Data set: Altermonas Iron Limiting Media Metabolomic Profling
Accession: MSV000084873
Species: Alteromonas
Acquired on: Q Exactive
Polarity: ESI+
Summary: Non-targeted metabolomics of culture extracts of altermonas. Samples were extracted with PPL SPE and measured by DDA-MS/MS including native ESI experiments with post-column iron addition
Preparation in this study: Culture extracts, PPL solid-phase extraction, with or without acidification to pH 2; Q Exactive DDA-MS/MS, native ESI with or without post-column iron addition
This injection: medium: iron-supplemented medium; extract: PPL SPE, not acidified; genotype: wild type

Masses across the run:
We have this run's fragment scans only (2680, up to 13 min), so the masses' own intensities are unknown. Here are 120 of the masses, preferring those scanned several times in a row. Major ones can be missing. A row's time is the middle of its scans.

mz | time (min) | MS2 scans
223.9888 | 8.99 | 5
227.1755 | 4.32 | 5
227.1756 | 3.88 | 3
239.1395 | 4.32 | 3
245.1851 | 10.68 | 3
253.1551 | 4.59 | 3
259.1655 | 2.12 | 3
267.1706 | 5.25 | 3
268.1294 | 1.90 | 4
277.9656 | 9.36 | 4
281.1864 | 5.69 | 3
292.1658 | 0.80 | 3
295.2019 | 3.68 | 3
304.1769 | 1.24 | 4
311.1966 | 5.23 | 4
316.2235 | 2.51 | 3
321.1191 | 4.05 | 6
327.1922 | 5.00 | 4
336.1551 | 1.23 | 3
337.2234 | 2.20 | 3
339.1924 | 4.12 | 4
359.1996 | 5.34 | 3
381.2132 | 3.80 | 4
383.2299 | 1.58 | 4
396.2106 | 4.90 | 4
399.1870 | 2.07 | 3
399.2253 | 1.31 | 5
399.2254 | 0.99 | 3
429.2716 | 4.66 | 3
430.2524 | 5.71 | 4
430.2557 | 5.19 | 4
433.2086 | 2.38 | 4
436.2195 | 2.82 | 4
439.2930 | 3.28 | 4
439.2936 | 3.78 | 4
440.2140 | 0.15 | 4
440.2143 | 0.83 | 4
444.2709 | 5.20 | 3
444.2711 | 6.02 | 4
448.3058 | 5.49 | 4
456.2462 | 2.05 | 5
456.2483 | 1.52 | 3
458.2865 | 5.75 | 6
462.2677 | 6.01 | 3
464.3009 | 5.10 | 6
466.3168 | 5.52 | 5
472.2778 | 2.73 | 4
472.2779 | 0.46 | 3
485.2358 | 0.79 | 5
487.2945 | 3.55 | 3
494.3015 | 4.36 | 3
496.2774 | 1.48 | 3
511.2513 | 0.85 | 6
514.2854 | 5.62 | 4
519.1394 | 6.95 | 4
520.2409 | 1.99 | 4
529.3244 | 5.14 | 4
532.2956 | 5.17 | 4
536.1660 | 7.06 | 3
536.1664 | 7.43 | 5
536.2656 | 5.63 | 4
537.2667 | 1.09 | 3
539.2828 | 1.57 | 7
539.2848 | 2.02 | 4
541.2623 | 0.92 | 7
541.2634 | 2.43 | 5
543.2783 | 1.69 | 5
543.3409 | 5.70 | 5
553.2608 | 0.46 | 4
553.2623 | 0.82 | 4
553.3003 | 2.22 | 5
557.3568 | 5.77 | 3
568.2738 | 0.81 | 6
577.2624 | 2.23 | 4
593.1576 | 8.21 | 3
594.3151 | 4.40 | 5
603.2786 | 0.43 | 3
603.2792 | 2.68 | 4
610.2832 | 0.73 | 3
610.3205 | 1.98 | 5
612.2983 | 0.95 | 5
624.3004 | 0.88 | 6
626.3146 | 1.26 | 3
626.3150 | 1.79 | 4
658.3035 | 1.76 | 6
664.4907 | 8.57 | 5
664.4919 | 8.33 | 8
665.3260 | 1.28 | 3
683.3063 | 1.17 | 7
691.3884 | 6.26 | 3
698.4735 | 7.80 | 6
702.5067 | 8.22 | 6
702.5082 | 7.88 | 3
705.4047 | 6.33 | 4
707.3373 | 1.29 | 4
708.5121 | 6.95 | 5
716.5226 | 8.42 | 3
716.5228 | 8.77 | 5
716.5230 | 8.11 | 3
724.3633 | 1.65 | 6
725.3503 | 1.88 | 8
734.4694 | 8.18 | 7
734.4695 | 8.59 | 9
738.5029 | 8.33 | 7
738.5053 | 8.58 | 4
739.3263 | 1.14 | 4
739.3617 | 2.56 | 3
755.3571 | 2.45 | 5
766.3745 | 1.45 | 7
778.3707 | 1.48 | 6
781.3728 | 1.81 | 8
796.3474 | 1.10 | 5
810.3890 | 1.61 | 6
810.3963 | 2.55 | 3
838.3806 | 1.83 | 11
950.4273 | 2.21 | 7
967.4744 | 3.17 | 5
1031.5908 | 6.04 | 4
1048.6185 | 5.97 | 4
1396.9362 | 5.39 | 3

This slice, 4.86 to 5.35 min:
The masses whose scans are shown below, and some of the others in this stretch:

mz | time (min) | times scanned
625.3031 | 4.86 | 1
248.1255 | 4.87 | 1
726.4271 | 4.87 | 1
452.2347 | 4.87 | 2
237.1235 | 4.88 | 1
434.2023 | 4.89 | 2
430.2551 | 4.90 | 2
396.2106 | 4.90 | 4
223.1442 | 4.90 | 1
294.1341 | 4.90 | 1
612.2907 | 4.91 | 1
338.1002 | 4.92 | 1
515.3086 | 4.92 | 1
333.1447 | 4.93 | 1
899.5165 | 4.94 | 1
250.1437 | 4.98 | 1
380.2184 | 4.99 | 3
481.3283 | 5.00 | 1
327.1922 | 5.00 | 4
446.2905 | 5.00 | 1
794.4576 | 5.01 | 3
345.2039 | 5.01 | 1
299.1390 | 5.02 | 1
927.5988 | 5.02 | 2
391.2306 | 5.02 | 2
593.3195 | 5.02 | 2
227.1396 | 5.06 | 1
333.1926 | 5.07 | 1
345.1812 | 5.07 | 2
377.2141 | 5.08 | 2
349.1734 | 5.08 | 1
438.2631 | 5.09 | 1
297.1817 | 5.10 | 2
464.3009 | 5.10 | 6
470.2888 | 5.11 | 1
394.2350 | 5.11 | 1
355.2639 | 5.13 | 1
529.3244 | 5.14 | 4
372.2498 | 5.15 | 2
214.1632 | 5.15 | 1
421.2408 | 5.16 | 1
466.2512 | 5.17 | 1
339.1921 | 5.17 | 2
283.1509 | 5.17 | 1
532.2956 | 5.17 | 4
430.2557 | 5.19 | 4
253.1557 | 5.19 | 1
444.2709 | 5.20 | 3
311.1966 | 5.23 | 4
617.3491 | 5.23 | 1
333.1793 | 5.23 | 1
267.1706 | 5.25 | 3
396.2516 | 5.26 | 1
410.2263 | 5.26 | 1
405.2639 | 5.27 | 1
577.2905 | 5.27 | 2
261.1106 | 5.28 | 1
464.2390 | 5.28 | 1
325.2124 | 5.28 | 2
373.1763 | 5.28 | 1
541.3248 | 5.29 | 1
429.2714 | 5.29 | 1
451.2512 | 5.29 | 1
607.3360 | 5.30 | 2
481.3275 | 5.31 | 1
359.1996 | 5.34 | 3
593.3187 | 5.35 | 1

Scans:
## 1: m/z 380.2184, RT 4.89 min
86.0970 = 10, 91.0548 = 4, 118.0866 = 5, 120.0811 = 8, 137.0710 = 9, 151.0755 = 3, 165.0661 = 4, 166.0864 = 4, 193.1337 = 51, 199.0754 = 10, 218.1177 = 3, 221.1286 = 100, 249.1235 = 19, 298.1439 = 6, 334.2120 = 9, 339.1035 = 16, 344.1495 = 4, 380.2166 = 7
Composition C19H30N3O5+; not identified further.
Fragment ions:
- 86.0970 C5H12N+
- 91.0548 C7H7+
- 118.0866 C5H12NO2+
- 120.0811 C8H10N+
- 137.0710 C7H9N2O+
- 165.0661 C8H9N2O2+
- 166.0864 C9H12NO2+
- 193.1337 C11H17N2O+
- 199.0754 C13H11O2+
- 221.1286 C12H17N2O2+
- 249.1235 C13H17N2O3+
- 298.1439 C18H20NO3+
- 334.2120 C18H28N3O3+ loss of CH2O2
- 380.2166 C19H30N3O5+ precursor

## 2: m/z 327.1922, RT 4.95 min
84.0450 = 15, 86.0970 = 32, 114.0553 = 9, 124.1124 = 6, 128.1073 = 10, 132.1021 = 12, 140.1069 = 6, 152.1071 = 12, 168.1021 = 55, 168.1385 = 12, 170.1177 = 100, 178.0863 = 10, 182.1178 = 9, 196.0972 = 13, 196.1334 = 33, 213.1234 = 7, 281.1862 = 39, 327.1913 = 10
Composition C16H27N2O5+; not identified further. Class: Carboxylic acids and derivatives.
Fragment ions:
- 84.0450 C4H6NO+
- 86.0970 C5H12N+
- 114.0553 C5H8NO2+
- 124.1124 C8H14N+
- 128.1073 C7H14NO+
- 132.1021 C6H14NO2+
- 140.1069 C8H14NO+
- 152.1071 C9H14NO+
- 168.1021 C9H14NO2+
- 168.1385 C10H18NO+
- 170.1177 C9H16NO2+
- 178.0863 C10H12NO2+
- 182.1178 C10H16NO2+
- 196.0972 C10H14NO3+
- 196.1334 C11H18NO2+
- 213.1234 C10H17N2O3+
- 281.1862 C15H25N2O3+ loss of CH2O2
- 327.1913 C16H27N2O5+ precursor

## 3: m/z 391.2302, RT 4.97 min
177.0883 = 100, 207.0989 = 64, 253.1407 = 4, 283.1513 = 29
[M+H]+, C15H30N6O6, COCN(COC)c1nc(N(COC)COC)nc(N(COC)COC)n1, Hexa(methoxymethyl)melamine [level 2].
Fragment ions:
- 177.0883 C7H9N6+
- 207.0989 C8H11N6O+
- 253.1407 C9H21N2O6+

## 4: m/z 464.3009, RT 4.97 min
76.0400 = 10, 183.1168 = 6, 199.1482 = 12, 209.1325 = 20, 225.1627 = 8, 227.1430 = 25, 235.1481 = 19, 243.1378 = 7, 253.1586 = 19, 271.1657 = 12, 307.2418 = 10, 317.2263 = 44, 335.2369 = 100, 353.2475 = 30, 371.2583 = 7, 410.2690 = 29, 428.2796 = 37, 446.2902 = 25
Level 3: related to the [M+H]+ ion of glycocholic acid, CC(CCC(=O)NCC(=O)O)C1CCC2C3C(O)CC4CC(O)CCC4(C)C3CC(O)C12C, with -H2 (-2.0157 Da). So [M+H]+ of C26H41NO6. Probably two fewer hydrogens (one more ring or double bond); the site is not known. Treat the relationship as a lead only.
Fragment ions:
- 76.0400 C2H6NO2+
- 183.1168 C14H15+
- 199.1482 C15H19+
- 209.1325 C16H17+
- 227.1430 C16H19O+
- 235.1481 C18H19+
- 253.1586 C18H21O+
- 307.2418 C23H31+
- 317.2263 C24H29+
- 335.2369 C24H31O+
- 353.2475 C24H33O2+
- 410.2690 C26H36NO3+ loss of 3 H2O
- 428.2796 C26H38NO4+ loss of 2 H2O
- 446.2902 C26H40NO5+ loss of H2O

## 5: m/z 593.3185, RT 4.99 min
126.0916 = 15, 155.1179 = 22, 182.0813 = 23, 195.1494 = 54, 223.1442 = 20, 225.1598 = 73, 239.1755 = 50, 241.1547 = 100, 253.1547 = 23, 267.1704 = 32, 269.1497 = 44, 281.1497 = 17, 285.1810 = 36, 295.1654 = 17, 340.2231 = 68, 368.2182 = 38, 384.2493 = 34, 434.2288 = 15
Ion formula probably C29H45N4O9+. This scan alone may not settle the call.
Fragment ions:
- 126.0916 C7H12NO+
- 155.1179 C8H15N2O+
- 182.0813 C9H12NO3+
- 195.1494 C11H19N2O+
- 223.1442 C12H19N2O2+
- 225.1598 C12H21N2O2+
- 239.1755 C13H23N2O2+
- 241.1547 C12H21N2O3+
- 253.1547 C13H21N2O3+
- 267.1704 C14H23N2O3+
- 269.1497 C13H21N2O4+
- 281.1497 C14H21N2O4+
- 285.1810 C14H25N2O4+
- 295.1654 C15H23N2O4+
- 340.2231 C17H30N3O4+
- 368.2182 C18H30N3O5+
- 384.2493 C19H34N3O5+
- 434.2288 C22H32N3O6+

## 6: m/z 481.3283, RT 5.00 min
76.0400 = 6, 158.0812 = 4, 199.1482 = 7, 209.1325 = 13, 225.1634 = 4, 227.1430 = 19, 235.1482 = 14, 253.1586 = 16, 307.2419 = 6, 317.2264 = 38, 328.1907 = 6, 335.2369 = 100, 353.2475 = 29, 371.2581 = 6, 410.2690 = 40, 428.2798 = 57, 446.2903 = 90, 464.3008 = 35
[M+NH4]+ of C26H41NO6; best candidate, uncertain: 7-oxo-glycodeoxycholate, CC(CCC(=O)NCC(=O)O)C1CCC2C3C(=O)CC4CC(O)CCC4(C)C3CC(O)C12C. Class: Steroids and steroid derivatives.
Fragment ions:
- 76.0400 C2H6NO2+
- 158.0812 C7H12NO3+
- 199.1482 C15H19+
- 209.1325 C16H17+
- 225.1634 C17H21+
- 227.1430 C16H19O+
- 235.1482 C18H19+
- 253.1586 C18H21O+
- 307.2419 C23H31+
- 317.2264 C24H29+
- 335.2369 C24H31O+
- 353.2475 C24H33O2+
- 371.2581 C24H35O3+
- 410.2690 C26H36NO3+
- 428.2798 C26H38NO4+ loss of 2 H2O + NH3
- 446.2903 C26H40NO5+ loss of H2O + NH3
- 464.3008 C26H42NO6+ loss of NH3
Chance of each structure for C26H41NO6 [M+NH4]+:
- 7-oxo-glycodeoxycholate, CC(CCC(=O)NCC(=O)O)C1CCC2C3C(=O)CC4CC(O)CCC4(C)C3CC(O)C12C 61%
- other 39%

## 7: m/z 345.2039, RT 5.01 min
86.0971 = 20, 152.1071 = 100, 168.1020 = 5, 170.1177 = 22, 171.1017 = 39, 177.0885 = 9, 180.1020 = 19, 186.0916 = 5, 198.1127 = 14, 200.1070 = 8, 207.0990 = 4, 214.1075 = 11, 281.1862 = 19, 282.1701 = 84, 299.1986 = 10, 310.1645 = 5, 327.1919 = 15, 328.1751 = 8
Ion formula probably C16H29N2O6+. Another ion of the same compound would help confirm this.
Fragment ions:
- 86.0971 C5H12N+
- 152.1071 C9H14NO+
- 168.1020 C9H14NO2+
- 170.1177 C9H16NO2+
- 171.1017 C9H15O3+
- 180.1020 C10H14NO2+
- 186.0916 C12H12NO+
- 198.1127 C10H16NO3+
- 200.1070 C13H14NO+
- 214.1075 C10H16NO4+
- 281.1862 C15H25N2O3+ loss of CH2O2 + H2O
- 282.1701 C15H24NO4+ loss of CH5NO2
- 310.1645 C16H24NO5+ loss of H2O + NH3
- 327.1919 C16H27N2O5+ loss of H2O
- 328.1751 C16H26NO6+ loss of NH3

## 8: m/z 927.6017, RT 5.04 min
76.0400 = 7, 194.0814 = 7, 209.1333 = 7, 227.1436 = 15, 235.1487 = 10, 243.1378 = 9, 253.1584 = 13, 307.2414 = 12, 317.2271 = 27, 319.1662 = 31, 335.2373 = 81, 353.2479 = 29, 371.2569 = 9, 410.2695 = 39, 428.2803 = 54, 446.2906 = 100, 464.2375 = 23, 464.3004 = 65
Appears at about the same time as scan 6, and the two masses fit one molecule, C26H41NO6, as [M+NH4]+ there and [2M+H]+ here. Going by this scan only: By mass alone: 76.0400 C2H6NO2+.

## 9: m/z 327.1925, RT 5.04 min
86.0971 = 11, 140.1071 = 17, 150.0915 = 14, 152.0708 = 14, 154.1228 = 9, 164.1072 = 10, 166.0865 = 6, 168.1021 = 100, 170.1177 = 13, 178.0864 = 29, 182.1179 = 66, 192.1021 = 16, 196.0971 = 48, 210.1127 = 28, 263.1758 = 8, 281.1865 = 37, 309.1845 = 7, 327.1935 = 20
Ion C16H27N2O5+, likely [M+H]+ of C16H26N2O5; structure open.
Fragment ions:
- 86.0971 C5H12N+
- 140.1071 C8H14NO+
- 150.0915 C9H12NO+
- 152.0708 C8H10NO2+
- 154.1228 C9H16NO+
- 164.1072 C10H14NO+
- 166.0865 C9H12NO2+
- 168.1021 C9H14NO2+
- 170.1177 C9H16NO2+
- 178.0864 C10H12NO2+
- 182.1179 C10H16NO2+
- 192.1021 C11H14NO2+
- 196.0971 C10H14NO3+
- 210.1127 C11H16NO3+
- 263.1758 C15H23N2O2+ loss of CH2O2 + H2O
- 281.1865 C15H25N2O3+ loss of CH2O2
- 327.1935 C16H27N2O5+ precursor

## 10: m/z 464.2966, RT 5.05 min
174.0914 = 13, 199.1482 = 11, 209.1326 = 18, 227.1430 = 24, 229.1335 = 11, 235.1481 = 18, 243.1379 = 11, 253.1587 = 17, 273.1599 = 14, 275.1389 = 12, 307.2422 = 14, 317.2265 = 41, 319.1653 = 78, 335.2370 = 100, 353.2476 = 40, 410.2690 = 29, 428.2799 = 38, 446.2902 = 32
No annotation.

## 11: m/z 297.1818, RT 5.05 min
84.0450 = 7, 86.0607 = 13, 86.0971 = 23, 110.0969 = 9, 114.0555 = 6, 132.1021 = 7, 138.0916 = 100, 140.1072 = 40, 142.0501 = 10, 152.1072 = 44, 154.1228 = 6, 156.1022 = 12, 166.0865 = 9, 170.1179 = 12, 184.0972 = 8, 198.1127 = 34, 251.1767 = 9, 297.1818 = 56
Composition C15H25N2O4+; not identified further.
Fragment ions:
- 84.0450 C4H6NO+
- 86.0607 C4H8NO+
- 86.0971 C5H12N+
- 110.0969 C7H12N+
- 114.0555 C5H8NO2+
- 132.1021 C6H14NO2+
- 138.0916 C8H12NO+
- 140.1072 C8H14NO+
- 142.0501 C6H8NO3+
- 152.1072 C9H14NO+
- 154.1228 C9H16NO+
- 156.1022 C8H14NO2+
- 166.0865 C9H12NO2+
- 170.1179 C9H16NO2+
- 184.0972 C9H14NO3+
- 198.1127 C10H16NO3+ loss of C5H9NO
- 251.1767 C14H23N2O2+ loss of CH2O2
- 297.1818 C15H25N2O4+ precursor

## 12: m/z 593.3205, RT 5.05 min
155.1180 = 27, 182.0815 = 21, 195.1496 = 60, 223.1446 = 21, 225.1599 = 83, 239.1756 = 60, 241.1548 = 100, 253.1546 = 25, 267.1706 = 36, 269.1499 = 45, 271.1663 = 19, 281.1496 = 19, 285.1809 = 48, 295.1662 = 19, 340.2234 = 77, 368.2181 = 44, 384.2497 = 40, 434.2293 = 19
Ion formula probably C29H45N4O9+. This scan alone may not settle the call.
Fragment ions:
- 155.1180 C8H15N2O+
- 182.0815 C9H12NO3+
- 195.1496 C11H19N2O+
- 223.1446 C12H19N2O2+
- 225.1599 C12H21N2O2+
- 239.1756 C13H23N2O2+
- 241.1548 C12H21N2O3+
- 253.1546 C13H21N2O3+
- 267.1706 C14H23N2O3+
- 269.1499 C13H21N2O4+
- 271.1663 C13H23N2O4+
- 281.1496 C14H21N2O4+
- 285.1809 C14H25N2O4+
- 295.1662 C15H23N2O4+
- 340.2234 C17H30N3O4+
- 368.2181 C18H30N3O5+
- 384.2497 C19H34N3O5+
- 434.2293 C22H32N3O6+

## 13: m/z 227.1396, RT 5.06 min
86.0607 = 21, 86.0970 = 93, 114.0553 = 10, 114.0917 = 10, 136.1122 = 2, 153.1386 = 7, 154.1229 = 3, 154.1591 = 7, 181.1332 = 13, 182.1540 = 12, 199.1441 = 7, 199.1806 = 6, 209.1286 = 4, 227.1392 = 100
Composition C11H19N2O3+; not identified further. Class: Carboxylic acids and derivatives.
Fragment ions:
- 86.0607 C4H8NO+
- 86.0970 C5H12N+
- 114.0553 C5H8NO2+
- 114.0917 C6H12NO+
- 153.1386 C9H17N2+ loss of C2H2O3
- 181.1332 C10H17N2O+ loss of CH2O2
- 199.1441 C10H19N2O2+ loss of CO
- 209.1286 C11H17N2O2+ loss of H2O
- 227.1392 C11H19N2O3+ precursor

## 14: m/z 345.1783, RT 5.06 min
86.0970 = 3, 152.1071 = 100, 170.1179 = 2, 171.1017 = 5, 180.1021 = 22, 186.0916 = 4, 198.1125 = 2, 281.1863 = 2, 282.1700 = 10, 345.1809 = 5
Ion formula probably C19H25N2O4+.
Fragment ions:
- 152.1071 C9H14NO+
- 171.1017 C9H15O3+
- 180.1021 C10H14NO2+
- 345.1809 C19H25N2O4+ precursor

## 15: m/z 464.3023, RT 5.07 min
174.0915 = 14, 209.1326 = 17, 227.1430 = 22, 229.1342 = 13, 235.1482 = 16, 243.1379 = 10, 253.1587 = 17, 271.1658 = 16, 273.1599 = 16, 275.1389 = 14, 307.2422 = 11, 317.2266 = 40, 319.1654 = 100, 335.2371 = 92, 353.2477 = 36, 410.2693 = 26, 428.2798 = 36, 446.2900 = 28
Ion formula probably C26H42NO6+.
Fragment ions:
- 174.0915 C11H12NO+
- 209.1326 C16H17+
- 227.1430 C16H19O+
- 235.1482 C18H19+
- 243.1379 C16H19O2+
- 253.1587 C18H21O+
- 307.2422 C23H31+
- 317.2266 C24H29+
- 335.2371 C24H31O+
- 353.2477 C24H33O2+
- 410.2693 C26H36NO3+ loss of 3 H2O
- 428.2798 C26H38NO4+ loss of 2 H2O
- 446.2900 C26H40NO5+ loss of H2O

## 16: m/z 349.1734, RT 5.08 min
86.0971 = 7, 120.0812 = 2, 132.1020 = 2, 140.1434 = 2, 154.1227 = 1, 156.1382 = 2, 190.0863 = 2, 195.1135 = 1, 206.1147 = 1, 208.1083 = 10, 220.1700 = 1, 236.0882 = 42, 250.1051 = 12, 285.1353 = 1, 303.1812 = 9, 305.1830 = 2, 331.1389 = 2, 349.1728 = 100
Ion C16H26N2NaO5+, likely [M+Na]+ of C16H26N2O5; structure open.

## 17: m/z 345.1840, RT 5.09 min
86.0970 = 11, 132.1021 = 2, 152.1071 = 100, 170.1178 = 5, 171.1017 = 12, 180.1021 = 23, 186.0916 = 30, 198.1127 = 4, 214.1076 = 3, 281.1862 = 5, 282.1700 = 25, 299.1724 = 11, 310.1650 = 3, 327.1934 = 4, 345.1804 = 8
Ion C19H25N2O4+, likely [M+H]+ of C19H24N2O4; structure open.
Fragment ions:
- 86.0970 C5H12N+
- 152.1071 C9H14NO+
- 170.1178 C9H16NO2+
- 171.1017 C9H15O3+
- 180.1021 C10H14NO2+
- 186.0916 C12H12NO+
- 345.1804 C19H25N2O4+ precursor

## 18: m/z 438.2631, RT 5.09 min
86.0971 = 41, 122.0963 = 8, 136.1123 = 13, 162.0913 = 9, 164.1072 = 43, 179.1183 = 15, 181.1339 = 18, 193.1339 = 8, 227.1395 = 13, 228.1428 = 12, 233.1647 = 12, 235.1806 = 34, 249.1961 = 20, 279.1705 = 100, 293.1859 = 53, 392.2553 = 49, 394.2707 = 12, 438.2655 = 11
By mass alone: 164.1072 C10H14NO+, 136.1123 C9H14N+, 122.0963 C8H12N+, 86.0971 C5H12N+. Possible markers: 86.0971 (leucine or isoleucine immonium).

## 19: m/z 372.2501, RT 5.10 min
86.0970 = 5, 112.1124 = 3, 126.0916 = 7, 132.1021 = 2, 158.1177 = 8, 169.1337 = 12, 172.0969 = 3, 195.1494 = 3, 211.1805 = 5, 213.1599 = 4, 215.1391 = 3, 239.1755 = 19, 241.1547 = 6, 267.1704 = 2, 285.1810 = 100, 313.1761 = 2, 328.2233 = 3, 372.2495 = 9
Ion formula probably C18H34N3O5+. This scan alone may not settle the call.
Fragment ions:
- 86.0970 C5H12N+
- 126.0916 C7H12NO+
- 158.1177 C8H16NO2+
- 169.1337 C9H17N2O+
- 211.1805 C12H23N2O+
- 213.1599 C11H21N2O2+
- 239.1755 C13H23N2O2+
- 241.1547 C12H21N2O3+
- 285.1810 C14H25N2O4+ loss of C4H9NO
- 372.2495 C18H34N3O5+ precursor

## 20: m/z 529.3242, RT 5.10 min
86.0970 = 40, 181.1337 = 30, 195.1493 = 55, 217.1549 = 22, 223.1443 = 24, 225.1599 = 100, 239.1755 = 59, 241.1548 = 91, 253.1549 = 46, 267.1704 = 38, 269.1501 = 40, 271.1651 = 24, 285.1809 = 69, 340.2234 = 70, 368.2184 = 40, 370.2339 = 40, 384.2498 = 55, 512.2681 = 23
By mass alone: 86.0970 C5H12N+. Possible markers: 86.0970 (leucine or isoleucine immonium).

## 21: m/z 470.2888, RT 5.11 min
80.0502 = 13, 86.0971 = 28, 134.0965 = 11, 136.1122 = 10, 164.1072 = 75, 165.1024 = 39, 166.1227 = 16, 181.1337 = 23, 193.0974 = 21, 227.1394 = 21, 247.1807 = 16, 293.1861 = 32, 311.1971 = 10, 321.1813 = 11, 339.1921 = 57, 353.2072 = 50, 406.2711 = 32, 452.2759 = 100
By mass alone: 166.1227 C10H16NO+, 165.1024 C9H13N2O+, 164.1072 C10H14NO+, 136.1122 C9H14N+, 134.0965 C9H12N+, 86.0971 C5H12N+, 80.0502 C5H6N+. Possible markers: 86.0971 (leucine or isoleucine immonium).

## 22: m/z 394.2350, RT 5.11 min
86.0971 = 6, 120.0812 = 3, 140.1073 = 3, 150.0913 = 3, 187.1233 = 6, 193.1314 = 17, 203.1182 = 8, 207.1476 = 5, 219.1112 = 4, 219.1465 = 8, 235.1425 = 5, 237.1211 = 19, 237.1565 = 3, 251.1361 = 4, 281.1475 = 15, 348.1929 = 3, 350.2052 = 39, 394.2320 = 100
By mass alone: 150.0913 C9H12NO+, 140.1073 C8H14NO+, 120.0812 C8H10N+, 86.0971 C5H12N+.

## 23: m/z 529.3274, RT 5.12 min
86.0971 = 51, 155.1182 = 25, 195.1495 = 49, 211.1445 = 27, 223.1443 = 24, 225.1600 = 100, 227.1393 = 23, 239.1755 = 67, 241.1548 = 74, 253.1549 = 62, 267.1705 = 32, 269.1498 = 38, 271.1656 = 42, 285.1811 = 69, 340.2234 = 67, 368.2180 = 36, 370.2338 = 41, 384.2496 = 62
By mass alone: 155.1182 C8H15N2O+, 86.0971 C5H12N+. Possible markers: 86.0971 (leucine or isoleucine immonium).

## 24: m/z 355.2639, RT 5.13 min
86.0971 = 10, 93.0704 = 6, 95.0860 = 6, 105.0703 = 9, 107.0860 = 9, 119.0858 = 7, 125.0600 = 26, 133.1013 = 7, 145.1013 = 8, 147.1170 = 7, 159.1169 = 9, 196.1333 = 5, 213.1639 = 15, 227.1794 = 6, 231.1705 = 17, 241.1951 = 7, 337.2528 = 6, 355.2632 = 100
Precursor loses H2O to 337.2528. By mass alone: 159.1169 C12H15+, 147.1170 C11H15+, 145.1013 C11H13+, 133.1013 C10H13+, 125.0600 C7H9O2+, 119.0858 C9H11+, 107.0860 C8H11+, 105.0703 C8H9+, 95.0860 C7H11+, 93.0704 C7H9+, 86.0971 C5H12N+. Possible markers: 86.0971 (leucine or isoleucine immonium).

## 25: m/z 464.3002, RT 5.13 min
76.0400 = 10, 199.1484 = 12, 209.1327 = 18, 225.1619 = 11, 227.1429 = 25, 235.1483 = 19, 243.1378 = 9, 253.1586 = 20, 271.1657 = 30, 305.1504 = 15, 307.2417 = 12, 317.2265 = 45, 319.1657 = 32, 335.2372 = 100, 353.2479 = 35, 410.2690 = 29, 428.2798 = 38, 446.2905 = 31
Composition C26H42NO6+; not identified further. Class: Steroids and steroid derivatives.
Fragment ions:
- 76.0400 C2H6NO2+
- 199.1484 C15H19+
- 209.1327 C16H17+
- 227.1429 C16H19O+
- 235.1483 C18H19+
- 243.1378 C16H19O2+
- 253.1586 C18H21O+
- 307.2417 C23H31+
- 317.2265 C24H29+
- 335.2372 C24H31O+
- 353.2479 C24H33O2+
- 410.2690 C26H36NO3+ loss of 3 H2O
- 428.2798 C26H38NO4+ loss of 2 H2O
- 446.2905 C26H40NO5+ loss of H2O

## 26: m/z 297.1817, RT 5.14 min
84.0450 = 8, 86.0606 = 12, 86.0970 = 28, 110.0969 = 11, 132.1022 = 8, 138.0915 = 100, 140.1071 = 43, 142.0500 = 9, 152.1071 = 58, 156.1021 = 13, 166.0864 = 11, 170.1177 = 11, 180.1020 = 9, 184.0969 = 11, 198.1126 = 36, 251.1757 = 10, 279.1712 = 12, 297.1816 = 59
Composition C15H25N2O4+; not identified further.
Fragment ions:
- 84.0450 C4H6NO+
- 86.0606 C4H8NO+
- 86.0970 C5H12N+
- 110.0969 C7H12N+
- 132.1022 C6H14NO2+
- 138.0915 C8H12NO+
- 140.1071 C8H14NO+
- 142.0500 C6H8NO3+
- 152.1071 C9H14NO+
- 156.1021 C8H14NO2+
- 166.0864 C9H12NO2+
- 170.1177 C9H16NO2+
- 180.1020 C10H14NO2+
- 184.0969 C9H14NO3+
- 198.1126 C10H16NO3+ loss of C5H9NO
- 251.1757 C14H23N2O2+ loss of CH2O2
- 279.1712 C15H23N2O3+ loss of H2O
- 297.1816 C15H25N2O4+ precursor

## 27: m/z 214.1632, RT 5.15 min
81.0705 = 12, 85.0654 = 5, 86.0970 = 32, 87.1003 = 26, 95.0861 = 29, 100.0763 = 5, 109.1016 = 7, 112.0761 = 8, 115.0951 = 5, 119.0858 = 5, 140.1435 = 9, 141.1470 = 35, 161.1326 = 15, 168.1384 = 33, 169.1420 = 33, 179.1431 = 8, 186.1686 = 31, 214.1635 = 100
Precursor loses CO to 186.1686, CH3NO to 169.1420. By mass alone: 140.1435 C9H18N+, 109.1016 C8H13+, 95.0861 C7H11+, 86.0970 C5H12N+, 81.0705 C6H9+. Possible markers: 86.0970 (leucine or isoleucine immonium).

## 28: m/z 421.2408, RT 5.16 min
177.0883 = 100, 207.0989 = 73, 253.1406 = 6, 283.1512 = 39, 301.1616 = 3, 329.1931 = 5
Likely COCOCN(COC)c1nc(N(COC)COC)nc(N(COC)COC)n1 (C16H32N6O7, [M+H]+). Class: Organonitrogen compounds.
Fragment ions:
- 177.0883 C7H9N6+
- 207.0989 C8H11N6O+
- 253.1406 C9H21N2O6+
- 283.1512 C10H23N2O7+
- 329.1931 C13H25N6O4+ loss of C3H8O3
Chance of each structure for C16H32N6O7 [M+H]+:
- COCOCN(COC)c1nc(N(COC)COC)nc(N(COC)COC)n1 76%
- other 24%

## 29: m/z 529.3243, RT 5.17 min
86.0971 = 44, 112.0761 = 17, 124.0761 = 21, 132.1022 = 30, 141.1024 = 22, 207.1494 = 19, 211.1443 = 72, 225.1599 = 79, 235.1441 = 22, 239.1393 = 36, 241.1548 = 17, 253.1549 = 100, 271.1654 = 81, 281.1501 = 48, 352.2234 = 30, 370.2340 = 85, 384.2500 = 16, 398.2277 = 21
By mass alone: 141.1024 C7H13N2O+, 132.1022 C6H14NO2+, 124.0761 C7H10NO+, 112.0761 C6H10NO+, 86.0971 C5H12N+. Possible markers: 86.0971 (leucine or isoleucine immonium).

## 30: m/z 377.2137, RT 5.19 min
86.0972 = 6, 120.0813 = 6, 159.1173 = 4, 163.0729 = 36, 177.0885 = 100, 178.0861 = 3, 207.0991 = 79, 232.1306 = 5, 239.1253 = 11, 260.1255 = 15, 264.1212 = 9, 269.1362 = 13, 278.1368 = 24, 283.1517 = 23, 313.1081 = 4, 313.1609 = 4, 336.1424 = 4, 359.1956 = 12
[M+H]+ of C14H28N6O6; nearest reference COCN(CO)c1nc(N(COC)COC)nc(N(COC)COC)n1, or a close isomer.
Fragment ions:
- 163.0729 C6H7N6+
- 177.0885 C7H9N6+
- 207.0991 C8H11N6O+
- 283.1517 C11H19N6O3+

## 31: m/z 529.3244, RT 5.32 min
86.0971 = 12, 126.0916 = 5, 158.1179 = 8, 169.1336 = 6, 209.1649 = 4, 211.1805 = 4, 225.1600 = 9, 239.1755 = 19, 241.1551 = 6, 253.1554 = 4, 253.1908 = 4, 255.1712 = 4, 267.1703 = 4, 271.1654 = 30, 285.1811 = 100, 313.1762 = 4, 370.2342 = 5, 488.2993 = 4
Tentative formulas, best first: C28H46N2NaO6+, score 0.09. By mass alone: 169.1336 C9H17N2O+, 158.1179 C8H16NO2+, 126.0916 C7H12NO+, 86.0971 C5H12N+.

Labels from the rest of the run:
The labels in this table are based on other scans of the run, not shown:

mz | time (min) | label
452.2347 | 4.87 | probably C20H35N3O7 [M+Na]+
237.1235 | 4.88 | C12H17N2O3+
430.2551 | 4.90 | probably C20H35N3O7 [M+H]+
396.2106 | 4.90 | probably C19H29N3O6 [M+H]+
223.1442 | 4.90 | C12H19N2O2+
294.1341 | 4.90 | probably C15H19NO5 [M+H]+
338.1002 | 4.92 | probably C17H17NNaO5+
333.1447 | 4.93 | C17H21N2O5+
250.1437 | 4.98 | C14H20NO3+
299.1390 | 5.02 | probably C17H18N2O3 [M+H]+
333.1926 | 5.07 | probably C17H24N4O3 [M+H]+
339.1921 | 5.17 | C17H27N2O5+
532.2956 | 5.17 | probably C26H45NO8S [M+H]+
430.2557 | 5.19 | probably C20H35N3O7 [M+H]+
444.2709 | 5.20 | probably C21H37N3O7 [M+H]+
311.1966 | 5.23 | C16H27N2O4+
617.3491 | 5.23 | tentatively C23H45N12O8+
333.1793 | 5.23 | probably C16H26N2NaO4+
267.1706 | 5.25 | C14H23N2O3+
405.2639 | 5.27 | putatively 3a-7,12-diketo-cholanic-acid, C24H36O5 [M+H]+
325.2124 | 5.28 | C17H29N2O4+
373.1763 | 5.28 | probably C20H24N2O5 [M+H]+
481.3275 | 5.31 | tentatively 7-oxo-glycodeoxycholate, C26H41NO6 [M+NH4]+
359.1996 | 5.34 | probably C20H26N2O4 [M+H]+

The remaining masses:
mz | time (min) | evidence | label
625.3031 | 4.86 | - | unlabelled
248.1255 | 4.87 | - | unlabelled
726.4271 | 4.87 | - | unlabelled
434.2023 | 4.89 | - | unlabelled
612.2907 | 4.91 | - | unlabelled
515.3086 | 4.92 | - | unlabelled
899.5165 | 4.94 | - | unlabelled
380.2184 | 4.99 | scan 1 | C19H30N3O5+
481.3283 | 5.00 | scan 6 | tentatively 7-oxo-glycodeoxycholate, C26H41NO6 [M+NH4]+
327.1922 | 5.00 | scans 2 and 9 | probably C16H26N2O5 [M+H]+
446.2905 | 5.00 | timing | probably [M+H-H2O]+ of the molecule that gives 481.3283 (tentatively 7-oxo-glycodeoxycholate)
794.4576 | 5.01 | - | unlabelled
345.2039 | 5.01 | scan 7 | tentatively C16H29N2O6+
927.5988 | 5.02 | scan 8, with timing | probably [2M+H]+ of the molecule that gives 481.3283 (tentatively 7-oxo-glycodeoxycholate)
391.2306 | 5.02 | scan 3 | putatively Hexa(methoxymethyl)melamine, C15H30N6O6 [M+H]+, usually a lab contaminant
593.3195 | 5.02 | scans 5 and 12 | tentatively C29H45N4O9+
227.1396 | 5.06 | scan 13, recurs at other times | C11H19N2O3+ (perhaps background, or a peak's tail)
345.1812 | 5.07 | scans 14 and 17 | probably C19H24N2O4 [M+H]+
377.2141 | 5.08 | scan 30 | tentatively COCN(CO)c1nc(N(COC)COC)nc(N(COC)COC)n1 or an isomer, C14H28N6O6 [M+H]+, usually a lab contaminant
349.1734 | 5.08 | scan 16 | probably C16H26N2O5 [M+Na]+
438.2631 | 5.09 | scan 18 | unlabelled
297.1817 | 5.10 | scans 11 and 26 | C15H25N2O4+
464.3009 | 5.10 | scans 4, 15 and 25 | probably C26H41NO6 [M+H]+
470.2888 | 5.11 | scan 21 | unlabelled
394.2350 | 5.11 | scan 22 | unlabelled
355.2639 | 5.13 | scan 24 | unlabelled
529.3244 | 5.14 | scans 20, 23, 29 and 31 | unlabelled
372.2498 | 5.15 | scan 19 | tentatively C18H34N3O5+
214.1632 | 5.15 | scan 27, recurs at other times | unlabelled (perhaps background, or a peak's tail)
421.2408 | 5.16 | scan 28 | likely COCOCN(COC)c1nc(N(COC)COC)nc(N(COC)COC)n1, C16H32N6O7 [M+H]+, usually a lab contaminant
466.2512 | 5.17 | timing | probably [M+Na]+ of the molecule that gives 444.2709 (C21H37N3O7)
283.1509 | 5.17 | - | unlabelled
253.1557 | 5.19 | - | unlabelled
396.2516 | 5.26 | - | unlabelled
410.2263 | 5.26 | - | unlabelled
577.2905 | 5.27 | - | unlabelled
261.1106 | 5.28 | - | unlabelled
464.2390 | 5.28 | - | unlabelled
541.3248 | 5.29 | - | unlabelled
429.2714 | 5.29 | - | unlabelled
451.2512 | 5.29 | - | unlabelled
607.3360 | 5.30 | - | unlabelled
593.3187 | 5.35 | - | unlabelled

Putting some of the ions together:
- At 5.00 min, 3 masses probably come from one molecule, tentatively 7-oxo-glycodeoxycholate (C26H41NO6): 481.3283 [M+NH4]+, 446.2905 [M+H-H2O]+ and 927.5988 [2M+H]+.
- At 5.20 min, 2 masses probably come from one molecule, C21H37N3O7: 444.2709 [M+H]+ and 466.2512 [M+Na]+.